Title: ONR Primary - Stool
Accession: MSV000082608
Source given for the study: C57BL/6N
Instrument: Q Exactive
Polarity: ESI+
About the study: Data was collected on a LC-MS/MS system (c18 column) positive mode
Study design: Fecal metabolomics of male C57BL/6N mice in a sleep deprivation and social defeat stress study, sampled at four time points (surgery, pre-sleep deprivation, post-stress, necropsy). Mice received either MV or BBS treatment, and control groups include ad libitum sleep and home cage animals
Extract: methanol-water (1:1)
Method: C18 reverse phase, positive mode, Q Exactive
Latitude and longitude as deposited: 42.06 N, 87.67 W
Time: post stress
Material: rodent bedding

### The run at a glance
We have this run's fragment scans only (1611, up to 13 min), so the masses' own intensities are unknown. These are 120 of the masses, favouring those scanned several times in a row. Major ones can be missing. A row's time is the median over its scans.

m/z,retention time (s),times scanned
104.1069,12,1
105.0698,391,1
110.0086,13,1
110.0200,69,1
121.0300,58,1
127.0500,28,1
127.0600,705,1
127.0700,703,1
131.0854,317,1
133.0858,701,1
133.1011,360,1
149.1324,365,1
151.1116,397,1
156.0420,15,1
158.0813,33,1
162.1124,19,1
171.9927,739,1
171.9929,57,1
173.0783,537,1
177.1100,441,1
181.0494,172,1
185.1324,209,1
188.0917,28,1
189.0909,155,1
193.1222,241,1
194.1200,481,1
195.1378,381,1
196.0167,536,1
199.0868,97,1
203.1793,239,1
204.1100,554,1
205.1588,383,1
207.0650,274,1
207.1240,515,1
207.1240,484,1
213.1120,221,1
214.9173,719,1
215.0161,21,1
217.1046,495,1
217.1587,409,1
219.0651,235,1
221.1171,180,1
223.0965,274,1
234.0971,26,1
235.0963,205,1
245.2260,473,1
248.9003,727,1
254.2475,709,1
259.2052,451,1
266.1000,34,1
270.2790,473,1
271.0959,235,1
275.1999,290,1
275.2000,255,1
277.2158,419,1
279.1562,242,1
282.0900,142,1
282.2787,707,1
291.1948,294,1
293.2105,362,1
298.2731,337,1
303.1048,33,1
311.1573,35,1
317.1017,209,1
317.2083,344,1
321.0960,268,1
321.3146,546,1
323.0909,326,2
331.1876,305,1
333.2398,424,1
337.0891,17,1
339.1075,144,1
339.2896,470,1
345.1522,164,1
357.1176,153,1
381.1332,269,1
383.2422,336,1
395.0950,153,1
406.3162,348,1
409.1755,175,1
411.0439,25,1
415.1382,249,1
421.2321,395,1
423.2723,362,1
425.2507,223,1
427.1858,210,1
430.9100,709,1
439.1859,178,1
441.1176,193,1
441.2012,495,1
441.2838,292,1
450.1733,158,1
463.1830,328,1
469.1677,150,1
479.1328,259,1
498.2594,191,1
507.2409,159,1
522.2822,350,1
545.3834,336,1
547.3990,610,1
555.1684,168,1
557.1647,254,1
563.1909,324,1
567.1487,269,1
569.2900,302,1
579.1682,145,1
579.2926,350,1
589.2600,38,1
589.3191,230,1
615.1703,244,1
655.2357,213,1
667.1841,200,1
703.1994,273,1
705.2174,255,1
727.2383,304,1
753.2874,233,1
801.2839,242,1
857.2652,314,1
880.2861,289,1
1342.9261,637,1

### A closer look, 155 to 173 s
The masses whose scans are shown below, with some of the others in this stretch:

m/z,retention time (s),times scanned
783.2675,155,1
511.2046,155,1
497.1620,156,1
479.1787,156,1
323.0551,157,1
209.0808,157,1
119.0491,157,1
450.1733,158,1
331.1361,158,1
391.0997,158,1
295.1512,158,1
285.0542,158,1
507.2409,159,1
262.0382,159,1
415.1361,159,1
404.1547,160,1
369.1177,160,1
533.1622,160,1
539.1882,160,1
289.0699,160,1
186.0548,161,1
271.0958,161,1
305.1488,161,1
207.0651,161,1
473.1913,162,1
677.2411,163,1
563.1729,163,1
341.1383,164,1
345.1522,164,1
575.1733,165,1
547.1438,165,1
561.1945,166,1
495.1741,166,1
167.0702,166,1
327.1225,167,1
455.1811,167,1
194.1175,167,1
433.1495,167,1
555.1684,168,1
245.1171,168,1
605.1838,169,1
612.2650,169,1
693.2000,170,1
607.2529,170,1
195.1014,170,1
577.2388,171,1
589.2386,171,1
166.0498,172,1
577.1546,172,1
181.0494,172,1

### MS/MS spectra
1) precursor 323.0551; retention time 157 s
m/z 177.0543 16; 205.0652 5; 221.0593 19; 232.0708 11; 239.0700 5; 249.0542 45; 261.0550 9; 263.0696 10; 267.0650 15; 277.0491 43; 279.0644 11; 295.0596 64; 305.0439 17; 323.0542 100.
Ion formula C18H11O6+; adduct and structure open. Estimated probability 1.00.
Assigned peaks:
205.0652 = C15H9O+ (loss of C3H2O5)
221.0593 = C15H9O2+ (loss of C3H2O4)
239.0700 = C15H11O3+ (loss of C3O3)
249.0542 = C16H9O3+ (loss of C2H2O3)
261.0550 = C17H9O3+ (loss of CH2O3)
267.0650 = C16H11O4+ (loss of C2O2)
277.0491 = C17H9O4+ (loss of CH2O2)
279.0644 = C17H11O4+ (loss of CO2)
295.0596 = C17H11O5+ (loss of CO)
323.0542 = C18H11O6+ precursor

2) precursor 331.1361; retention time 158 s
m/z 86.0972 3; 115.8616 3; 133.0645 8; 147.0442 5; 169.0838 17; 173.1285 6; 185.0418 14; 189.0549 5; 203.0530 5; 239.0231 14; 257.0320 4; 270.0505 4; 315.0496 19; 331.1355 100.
Neutral losses: C6H10O5 to 169.0838. Low-mass fragments fit 173.1285 C8H17N2O2+. Formula: undetermined. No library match.

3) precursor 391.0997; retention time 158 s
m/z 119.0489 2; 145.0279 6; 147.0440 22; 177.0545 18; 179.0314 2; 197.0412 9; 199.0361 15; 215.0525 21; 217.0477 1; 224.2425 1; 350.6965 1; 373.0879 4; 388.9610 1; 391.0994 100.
Formula C17H20O9 ([M+Na]+), rings plus double bonds: 8. No structure assigned.
Assigned peaks:
119.0489 = C8H7O+
145.0279 = C9H5O2+
147.0440 = C9H7O2+
177.0545 = C10H9O3+
179.0314 = C7H8NaO4+
197.0412 = C7H10NaO5+ (loss of C10H10O4)
199.0361 = C10H8NaO3+ (loss of C7H12O6)
215.0525 = C7H12NaO6+ (loss of C10H8O3)
217.0477 = C10H10NaO4+ (loss of C7H10O5)
373.0879 = C17H18NaO8+ (loss of H2O)
391.0994 = C17H20NaO9+ precursor

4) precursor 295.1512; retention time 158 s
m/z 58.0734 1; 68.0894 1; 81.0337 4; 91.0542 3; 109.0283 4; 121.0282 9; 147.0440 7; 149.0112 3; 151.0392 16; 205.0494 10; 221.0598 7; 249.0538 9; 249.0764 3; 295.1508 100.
Tentative composition C14H24NaO5+. Another ion of the same compound would help confirm this. Estimated probability 0.72.
Assigned peaks:
81.0337 = C5H5O+
91.0542 = C7H7+
109.0283 = C6H5O2+
121.0282 = C7H5O2+
147.0440 = C9H7O2+
151.0392 = C8H7O3+
295.1508 = C14H24NaO5+ precursor

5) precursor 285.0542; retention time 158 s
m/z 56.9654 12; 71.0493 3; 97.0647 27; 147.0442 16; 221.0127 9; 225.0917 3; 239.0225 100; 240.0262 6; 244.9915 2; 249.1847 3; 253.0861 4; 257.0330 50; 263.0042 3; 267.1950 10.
Likely metal adduct ion. Estimated probability 0.52.

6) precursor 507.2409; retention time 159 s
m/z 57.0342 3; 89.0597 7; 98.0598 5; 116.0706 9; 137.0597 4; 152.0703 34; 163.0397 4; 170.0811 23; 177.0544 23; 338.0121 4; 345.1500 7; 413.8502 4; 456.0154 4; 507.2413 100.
Low-mass fragments fit 170.0811 C8H12NO3+, 152.0703 C8H10NO2+, 116.0706 C5H10NO2+, 98.0598 C5H8NO+, 89.0597 C4H9O2+. Often a marker: 89.0597 (polyethylene glycol unit); isomers are possible. Ranked ion formulas (unconfirmed): C30H36ClN2O3+, score 0.17. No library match.

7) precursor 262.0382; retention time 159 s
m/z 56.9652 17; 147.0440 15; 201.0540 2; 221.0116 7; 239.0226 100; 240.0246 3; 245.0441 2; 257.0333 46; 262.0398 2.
Likely metal adduct ion. Estimated probability 0.54.

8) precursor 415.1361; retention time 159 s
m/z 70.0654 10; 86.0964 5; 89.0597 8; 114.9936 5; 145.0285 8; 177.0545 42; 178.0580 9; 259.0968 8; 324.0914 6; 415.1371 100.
Low-mass fragments fit 89.0597 C4H9O2+, 86.0964 C5H12N+, 70.0654 C4H8N+. Often a marker: 89.0597 (polyethylene glycol unit), 70.0654 (proline immonium); isomers are possible. Formula: undetermined. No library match.

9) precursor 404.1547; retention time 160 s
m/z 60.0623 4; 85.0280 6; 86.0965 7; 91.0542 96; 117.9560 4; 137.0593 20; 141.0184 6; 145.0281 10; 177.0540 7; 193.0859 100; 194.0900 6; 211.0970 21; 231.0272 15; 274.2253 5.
Ion formula C17H26NO10+; adduct and structure open. Estimated probability 1.00. Class: Organooxygen compounds.
Assigned peaks:
85.0280 = C4H5O2+
91.0542 = C7H7+
137.0593 = C8H9O2+
141.0184 = C6H5O4+
145.0281 = C9H5O2+
177.0540 = C10H9O3+
193.0859 = C11H13O3+
211.0970 = C11H15O4+ (loss of C6H11NO6)

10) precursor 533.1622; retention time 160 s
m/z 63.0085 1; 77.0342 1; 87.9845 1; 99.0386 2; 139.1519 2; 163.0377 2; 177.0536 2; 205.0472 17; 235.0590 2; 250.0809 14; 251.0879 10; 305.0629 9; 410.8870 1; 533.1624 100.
C24H30NaO12+; most likely C24H30O12 as [M+Na]+. No structure assigned. Estimated probability 0.97.
Assigned peaks:
63.0085 = CH3O3+
177.0536 = C10H9O3+
205.0472 = C9H10NaO4+
250.0809 = C11H15NaO5+•
305.0629 = C13H14NaO7+
533.1624 = C24H30NaO12+ precursor

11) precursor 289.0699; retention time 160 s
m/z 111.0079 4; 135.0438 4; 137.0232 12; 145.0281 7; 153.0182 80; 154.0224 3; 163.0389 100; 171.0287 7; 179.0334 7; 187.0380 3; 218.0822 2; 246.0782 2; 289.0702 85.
Likely Eriodictyol, O=C1CC(c2ccc(O)c(O)c2)Oc2cc(O)cc(O)c21 or a close isomer (C15H12O6, [M+H]+). Estimated probability 0.88. Class: Linear 1,3-diarylpropanoids.
Structure candidates for C15H12O6 [M+H]+, most likely first:
Eriodictyol, O=C1CC(c2ccc(O)c(O)c2)Oc2cc(O)cc(O)c21: 31%
2',3,4,4',6'-pentahydroxychalcone, O=C(C=Cc1ccc(O)c(O)c1)c1c(O)cc(O)cc1O: 22%
not listed: 47%
Assigned peaks:
137.0232 = C7H5O3+ (loss of C8H8O3)
145.0281 = C9H5O2+ (loss of C6H8O4)
153.0182 = C7H5O4+ (loss of C8H8O2)
163.0389 = C9H7O3+ (loss of C6H6O3)
171.0287 = C7H7O5+ (loss of C8H6O)
179.0334 = C9H7O4+ (loss of C6H6O2)
289.0702 = C15H13O6+ precursor

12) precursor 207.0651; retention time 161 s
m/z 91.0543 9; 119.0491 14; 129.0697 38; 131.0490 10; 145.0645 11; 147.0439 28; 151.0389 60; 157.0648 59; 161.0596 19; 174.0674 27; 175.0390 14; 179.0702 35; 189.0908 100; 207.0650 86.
Tentative composition C11H11O4+. Estimated probability 0.84.
Structure candidates for C11H12O5 [M+H-H2O]+, most likely first:
4-(4-hydroxy-3-methoxyphenyl)-4-oxobutanoic acid, COc1cc(C(=O)CCC(=O)O)ccc1O: 21%
not listed: 79%
Assigned peaks:
91.0543 = C7H7+ (loss of C4H4O4)
119.0491 = C8H7O+ (loss of C3H4O3)
129.0697 = C10H9+ (loss of CH2O4)
131.0490 = C9H7O+ (loss of C2H4O3)
145.0645 = C10H9O+ (loss of CH2O3)
147.0439 = C9H7O2+ (loss of C2H4O2)
151.0389 = C8H7O3+ (loss of C3H4O)
161.0596 = C10H9O2+ (loss of CH2O2)
175.0390 = C10H7O3+ (loss of CH4O)
179.0702 = C10H11O3+ (loss of CO)
207.0650 = C11H11O4+ precursor

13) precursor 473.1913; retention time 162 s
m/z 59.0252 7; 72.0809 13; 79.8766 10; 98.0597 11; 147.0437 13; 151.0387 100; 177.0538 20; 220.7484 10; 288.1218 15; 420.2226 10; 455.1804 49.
C24H29N2O8+; most likely C24H28N2O8 as [M+H]+. No structure assigned. Estimated probability 0.82.
Assigned peaks:
72.0809 = C4H10N+
98.0597 = C5H8NO+
147.0437 = C9H7O2+
151.0387 = C8H7O3+
177.0538 = C10H9O3+
288.1218 = C16H18NO4+ (loss of C8H11NO4)
455.1804 = C24H27N2O7+ (loss of H2O)

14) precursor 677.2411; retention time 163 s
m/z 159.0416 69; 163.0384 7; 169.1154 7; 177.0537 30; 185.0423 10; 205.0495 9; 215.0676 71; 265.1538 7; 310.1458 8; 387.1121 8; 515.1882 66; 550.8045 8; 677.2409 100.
C31H42NaO15+; most likely C31H42O15 as [M+Na]+. No structure assigned. Another ion of the same compound would help confirm this. Estimated probability 0.80.
Assigned peaks:
159.0416 = C8H8NaO2+
163.0384 = C9H7O3+
177.0537 = C10H9O3+
185.0423 = C6H10NaO5+
205.0495 = C11H9O4+
215.0676 = C11H12NaO3+
515.1882 = C25H32NaO10+ (loss of C6H10O5)
677.2409 = C31H42NaO15+ precursor

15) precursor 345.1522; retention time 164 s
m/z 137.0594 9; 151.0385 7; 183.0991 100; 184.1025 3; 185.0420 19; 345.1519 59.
Tentative composition C14H26NaO8+. Estimated probability 0.88.
Assigned peaks:
137.0594 = C8H9O2+
151.0385 = C8H7O3+
183.0991 = C8H16NaO3+ (loss of C6H10O5)
185.0420 = C6H10NaO5+ (loss of C8H16O3)
345.1519 = C14H26NaO8+ precursor

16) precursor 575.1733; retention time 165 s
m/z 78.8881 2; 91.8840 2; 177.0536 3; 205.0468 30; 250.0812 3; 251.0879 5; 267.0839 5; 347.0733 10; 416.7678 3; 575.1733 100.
C26H32NaO13+; most likely C26H32O13 as [M+Na]+. No structure assigned. Estimated probability 0.97.
Assigned peaks:
177.0536 = C10H9O3+
205.0468 = C9H10NaO4+
250.0812 = C11H15NaO5+•
251.0879 = C11H16NaO5+
267.0839 = C11H16NaO6+
347.0733 = C15H16NaO8+
575.1733 = C26H32NaO13+ precursor

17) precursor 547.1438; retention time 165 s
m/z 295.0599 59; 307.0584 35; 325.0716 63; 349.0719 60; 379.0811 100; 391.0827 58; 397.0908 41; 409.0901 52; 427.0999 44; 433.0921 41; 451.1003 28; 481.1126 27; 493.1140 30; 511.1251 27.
Formula: undetermined. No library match.

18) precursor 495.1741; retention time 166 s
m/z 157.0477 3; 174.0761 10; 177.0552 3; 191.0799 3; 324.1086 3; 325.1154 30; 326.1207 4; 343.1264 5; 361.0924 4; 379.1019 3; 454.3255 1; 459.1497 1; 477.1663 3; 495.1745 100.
Appears at about the same time as scan 13, and the two masses fit one molecule, C24H28N2O8, as [M+H]+ there and [M+Na]+ here. The ion is then C24H28N2NaO8+.
Assigned peaks:
157.0477 = C5H10NaO4+
174.0761 = C7H12NO4+
177.0552 = C10H9O3+
191.0799 = C8H12N2NaO2+
324.1086 = C15H18NO7+ (loss of C9H10NNaO)
325.1154 = C16H18N2NaO4+ (loss of C8H10O4)
343.1264 = C16H20N2NaO5+ (loss of C8H8O3)
361.0924 = C18H17O8+ (loss of C6H11N2Na)
379.1019 = C19H18NNaO6+•
495.1745 = C24H28N2NaO8+ precursor

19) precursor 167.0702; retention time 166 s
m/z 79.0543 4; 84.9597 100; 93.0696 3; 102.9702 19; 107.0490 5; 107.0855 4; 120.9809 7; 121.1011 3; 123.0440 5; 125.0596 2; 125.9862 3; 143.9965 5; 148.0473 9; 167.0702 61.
C9H11O3+; most likely C9H10O3 as [M+H]+. No structure assigned. Some main peaks are unassigned, so the spectrum may be mixed.

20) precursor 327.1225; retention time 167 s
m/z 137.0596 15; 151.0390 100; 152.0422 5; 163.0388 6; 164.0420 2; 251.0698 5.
Ion formula C19H19O5+; adduct and structure open. Estimated probability 0.96.
Assigned peaks:
137.0596 = C8H9O2+ (loss of C11H10O3)
151.0390 = C8H7O3+ (loss of C11H12O2)
163.0388 = C9H7O3+ (loss of C10H12O2)
251.0698 = C16H11O3+ (loss of C3H8O2)

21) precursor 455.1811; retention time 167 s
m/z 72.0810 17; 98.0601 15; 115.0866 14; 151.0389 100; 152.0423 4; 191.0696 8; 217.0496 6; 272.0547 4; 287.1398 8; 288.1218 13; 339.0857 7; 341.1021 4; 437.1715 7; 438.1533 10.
Elutes with scan 13, and the two masses fit one molecule, C24H28N2O8, as [M+H]+ there and [M+H-H2O]+ here. That would make the ion C24H27N2O7+.
Assigned peaks:
72.0810 = C4H10N+
98.0601 = C5H8NO+
115.0866 = C5H11N2O+
151.0389 = C8H7O3+
191.0696 = C11H11O3+
217.0496 = C12H9O4+
272.0547 = C14H10NO5+ (loss of C10H17NO2)
287.1398 = C16H19N2O3+ (loss of C8H8O4)
288.1218 = C16H18NO4+ (loss of C8H9NO3)
339.0857 = C19H15O6+ (loss of C5H12N2O)
437.1715 = C24H25N2O6+ (loss of H2O)
438.1533 = C24H24NO7+ (loss of NH3)

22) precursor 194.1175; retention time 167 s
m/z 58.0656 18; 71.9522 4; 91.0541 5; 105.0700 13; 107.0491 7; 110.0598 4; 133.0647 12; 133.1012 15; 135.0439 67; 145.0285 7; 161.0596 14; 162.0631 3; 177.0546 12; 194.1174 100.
C11H16NO2+; most likely C11H15NO2 as [M+H]+. No structure assigned. Estimated probability 0.80.
Assigned peaks:
58.0656 = C3H8N+ (loss of C8H8O2)
91.0541 = C7H7+ (loss of C4H9NO2)
105.0700 = C8H9+ (loss of C3H7NO2)
107.0491 = C7H7O+ (loss of C4H9NO)
110.0598 = C6H8NO+ (loss of C5H8O)
133.0647 = C9H9O+ (loss of C2H7NO)
133.1012 = C10H13+ (loss of CH3NO2)
135.0439 = C8H7O2+ (loss of C3H9N)
194.1174 = C11H16NO2+ precursor

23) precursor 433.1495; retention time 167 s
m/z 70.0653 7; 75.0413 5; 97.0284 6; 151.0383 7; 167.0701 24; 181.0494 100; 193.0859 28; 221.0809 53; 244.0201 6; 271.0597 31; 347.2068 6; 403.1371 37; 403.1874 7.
Tentative composition C22H25O9+. Estimated probability 0.77.
Assigned peaks:
97.0284 = C5H5O2+
151.0383 = C8H7O3+
167.0701 = C9H11O3+
181.0494 = C9H9O4+
193.0859 = C11H13O3+
221.0809 = C12H13O4+
271.0597 = C15H11O5+ (loss of C7H14O4)
403.1371 = C21H23O8+ (loss of CH2O)

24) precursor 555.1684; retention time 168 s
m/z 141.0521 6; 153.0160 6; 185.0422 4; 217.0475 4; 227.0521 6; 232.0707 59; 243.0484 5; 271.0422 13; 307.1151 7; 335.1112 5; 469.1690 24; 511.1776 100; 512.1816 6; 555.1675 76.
C23H32NaO14+; most likely C23H32O14 as [M+Na]+. No structure assigned. Estimated probability 1.00.
Structure candidates for C23H32O14 [M+Na]+, most likely first:
COc1cc(C=CCO)cc(OC)c1OC(CO)COC1OC(COC(=O)CC(=O)O)C(O)C(O)C1O (in silico): 19%
not listed: 81%
Assigned peaks:
141.0521 = C5H10NaO3+
153.0160 = C5H6NaO4+
185.0422 = C6H10NaO5+
217.0475 = C10H10NaO4+
227.0521 = C8H12NaO6+
232.0707 = C11H13NaO4+•
243.0484 = C8H12NaO7+
271.0422 = C9H12NaO8+
307.1151 = C14H20NaO6+
469.1690 = C20H30NaO11+ (loss of C3H2O3)
511.1776 = C22H32NaO12+ (loss of CO2)
555.1675 = C23H32NaO14+ precursor

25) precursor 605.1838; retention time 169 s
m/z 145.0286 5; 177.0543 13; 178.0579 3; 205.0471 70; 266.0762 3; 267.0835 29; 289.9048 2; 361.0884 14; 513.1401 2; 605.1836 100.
C27H34NaO14+; most likely C27H34O14 as [M+Na]+. No structure assigned. Estimated probability 0.99.
Assigned peaks:
145.0286 = C9H5O2+
177.0543 = C10H9O3+
205.0471 = C9H10NaO4+
267.0835 = C11H16NaO6+
361.0884 = C16H18NaO8+
605.1836 = C27H34NaO14+ precursor

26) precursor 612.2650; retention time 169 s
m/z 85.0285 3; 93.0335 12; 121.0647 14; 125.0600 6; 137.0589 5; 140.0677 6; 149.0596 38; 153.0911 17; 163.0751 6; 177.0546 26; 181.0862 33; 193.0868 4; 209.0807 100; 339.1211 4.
C29H42NO13+; most likely C29H38O13 as [M+NH4]+. No structure assigned. Estimated probability 0.98.
Assigned peaks:
93.0335 = C6H5O+
121.0647 = C8H9O+
125.0600 = C7H9O2+
137.0589 = C8H9O2+
149.0596 = C9H9O2+
153.0911 = C9H13O2+
163.0751 = C10H11O2+
177.0546 = C10H9O3+
181.0862 = C10H13O3+
209.0807 = C11H13O4+

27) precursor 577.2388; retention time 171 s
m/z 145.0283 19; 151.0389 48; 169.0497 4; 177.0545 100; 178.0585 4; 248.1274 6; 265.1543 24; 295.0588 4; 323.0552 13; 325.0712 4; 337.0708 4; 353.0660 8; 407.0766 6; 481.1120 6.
C28H37N2O11+; most likely C28H36N2O11 as [M+H]+. No structure assigned. Estimated probability 0.96.
Assigned peaks:
145.0283 = C9H5O2+
151.0389 = C8H7O3+
169.0497 = C8H9O4+
177.0545 = C10H9O3+
248.1274 = C14H18NO3+
265.1543 = C14H21N2O3+

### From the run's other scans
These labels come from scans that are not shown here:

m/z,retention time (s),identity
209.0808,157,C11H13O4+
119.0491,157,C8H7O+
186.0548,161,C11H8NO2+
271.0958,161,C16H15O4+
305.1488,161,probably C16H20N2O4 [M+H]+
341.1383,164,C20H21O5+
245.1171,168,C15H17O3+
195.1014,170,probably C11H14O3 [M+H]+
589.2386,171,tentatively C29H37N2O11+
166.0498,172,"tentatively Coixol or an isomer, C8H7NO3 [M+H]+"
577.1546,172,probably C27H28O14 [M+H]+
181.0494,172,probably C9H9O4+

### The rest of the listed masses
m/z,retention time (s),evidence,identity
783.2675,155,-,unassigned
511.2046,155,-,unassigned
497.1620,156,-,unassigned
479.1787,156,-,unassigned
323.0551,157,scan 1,C18H11O6+
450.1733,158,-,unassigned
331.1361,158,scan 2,unassigned
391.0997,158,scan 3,probably C17H20O9 [M+Na]+
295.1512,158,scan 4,tentatively C14H24NaO5+
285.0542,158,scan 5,probably a metal adduct ion
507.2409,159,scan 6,unassigned
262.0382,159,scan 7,probably a metal adduct ion
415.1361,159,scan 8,unassigned
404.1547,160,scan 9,C17H26NO10+
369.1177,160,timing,probably [M+H]+ of the molecule that gives 391.0997 (C17H20O9)
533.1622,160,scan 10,probably C24H30O12 [M+Na]+
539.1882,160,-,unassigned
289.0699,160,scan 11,"likely Eriodictyol or an isomer, C15H12O6 [M+H]+"
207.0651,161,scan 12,tentatively C11H11O4+
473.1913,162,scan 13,probably C24H28N2O8 [M+H]+
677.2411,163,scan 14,probably C31H42O15 [M+Na]+
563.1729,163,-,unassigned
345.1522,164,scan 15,tentatively C14H26NaO8+
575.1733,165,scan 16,probably C26H32O13 [M+Na]+
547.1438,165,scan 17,unassigned
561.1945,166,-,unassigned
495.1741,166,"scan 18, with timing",probably [M+Na]+ of the molecule that gives 473.1913 (C24H28N2O8)
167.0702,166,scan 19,probably C9H10O3 [M+H]+ (the spectrum may be mixed)
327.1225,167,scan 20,C19H19O5+
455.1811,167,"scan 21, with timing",probably [M+H-H2O]+ of the molecule that gives 473.1913 (C24H28N2O8)
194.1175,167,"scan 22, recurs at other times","probably C11H15NO2 [M+H]+ (perhaps background, or a peak's tail)"
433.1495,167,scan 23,tentatively C22H25O9+
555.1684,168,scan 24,probably C23H32O14 [M+Na]+
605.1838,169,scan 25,probably C27H34O14 [M+Na]+
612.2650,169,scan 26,probably C29H38O13 [M+NH4]+
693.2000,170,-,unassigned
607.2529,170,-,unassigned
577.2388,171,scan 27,probably C28H36N2O11 [M+H]+

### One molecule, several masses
- At 158 s, 2 masses probably come from one molecule, C17H20O9: 391.0997 [M+Na]+ and 369.1177 [M+H]+.
- At 162 s, 3 masses probably come from one molecule, C24H28N2O8: 473.1913 [M+H]+, 495.1741 [M+Na]+ and 455.1811 [M+H-H2O]+.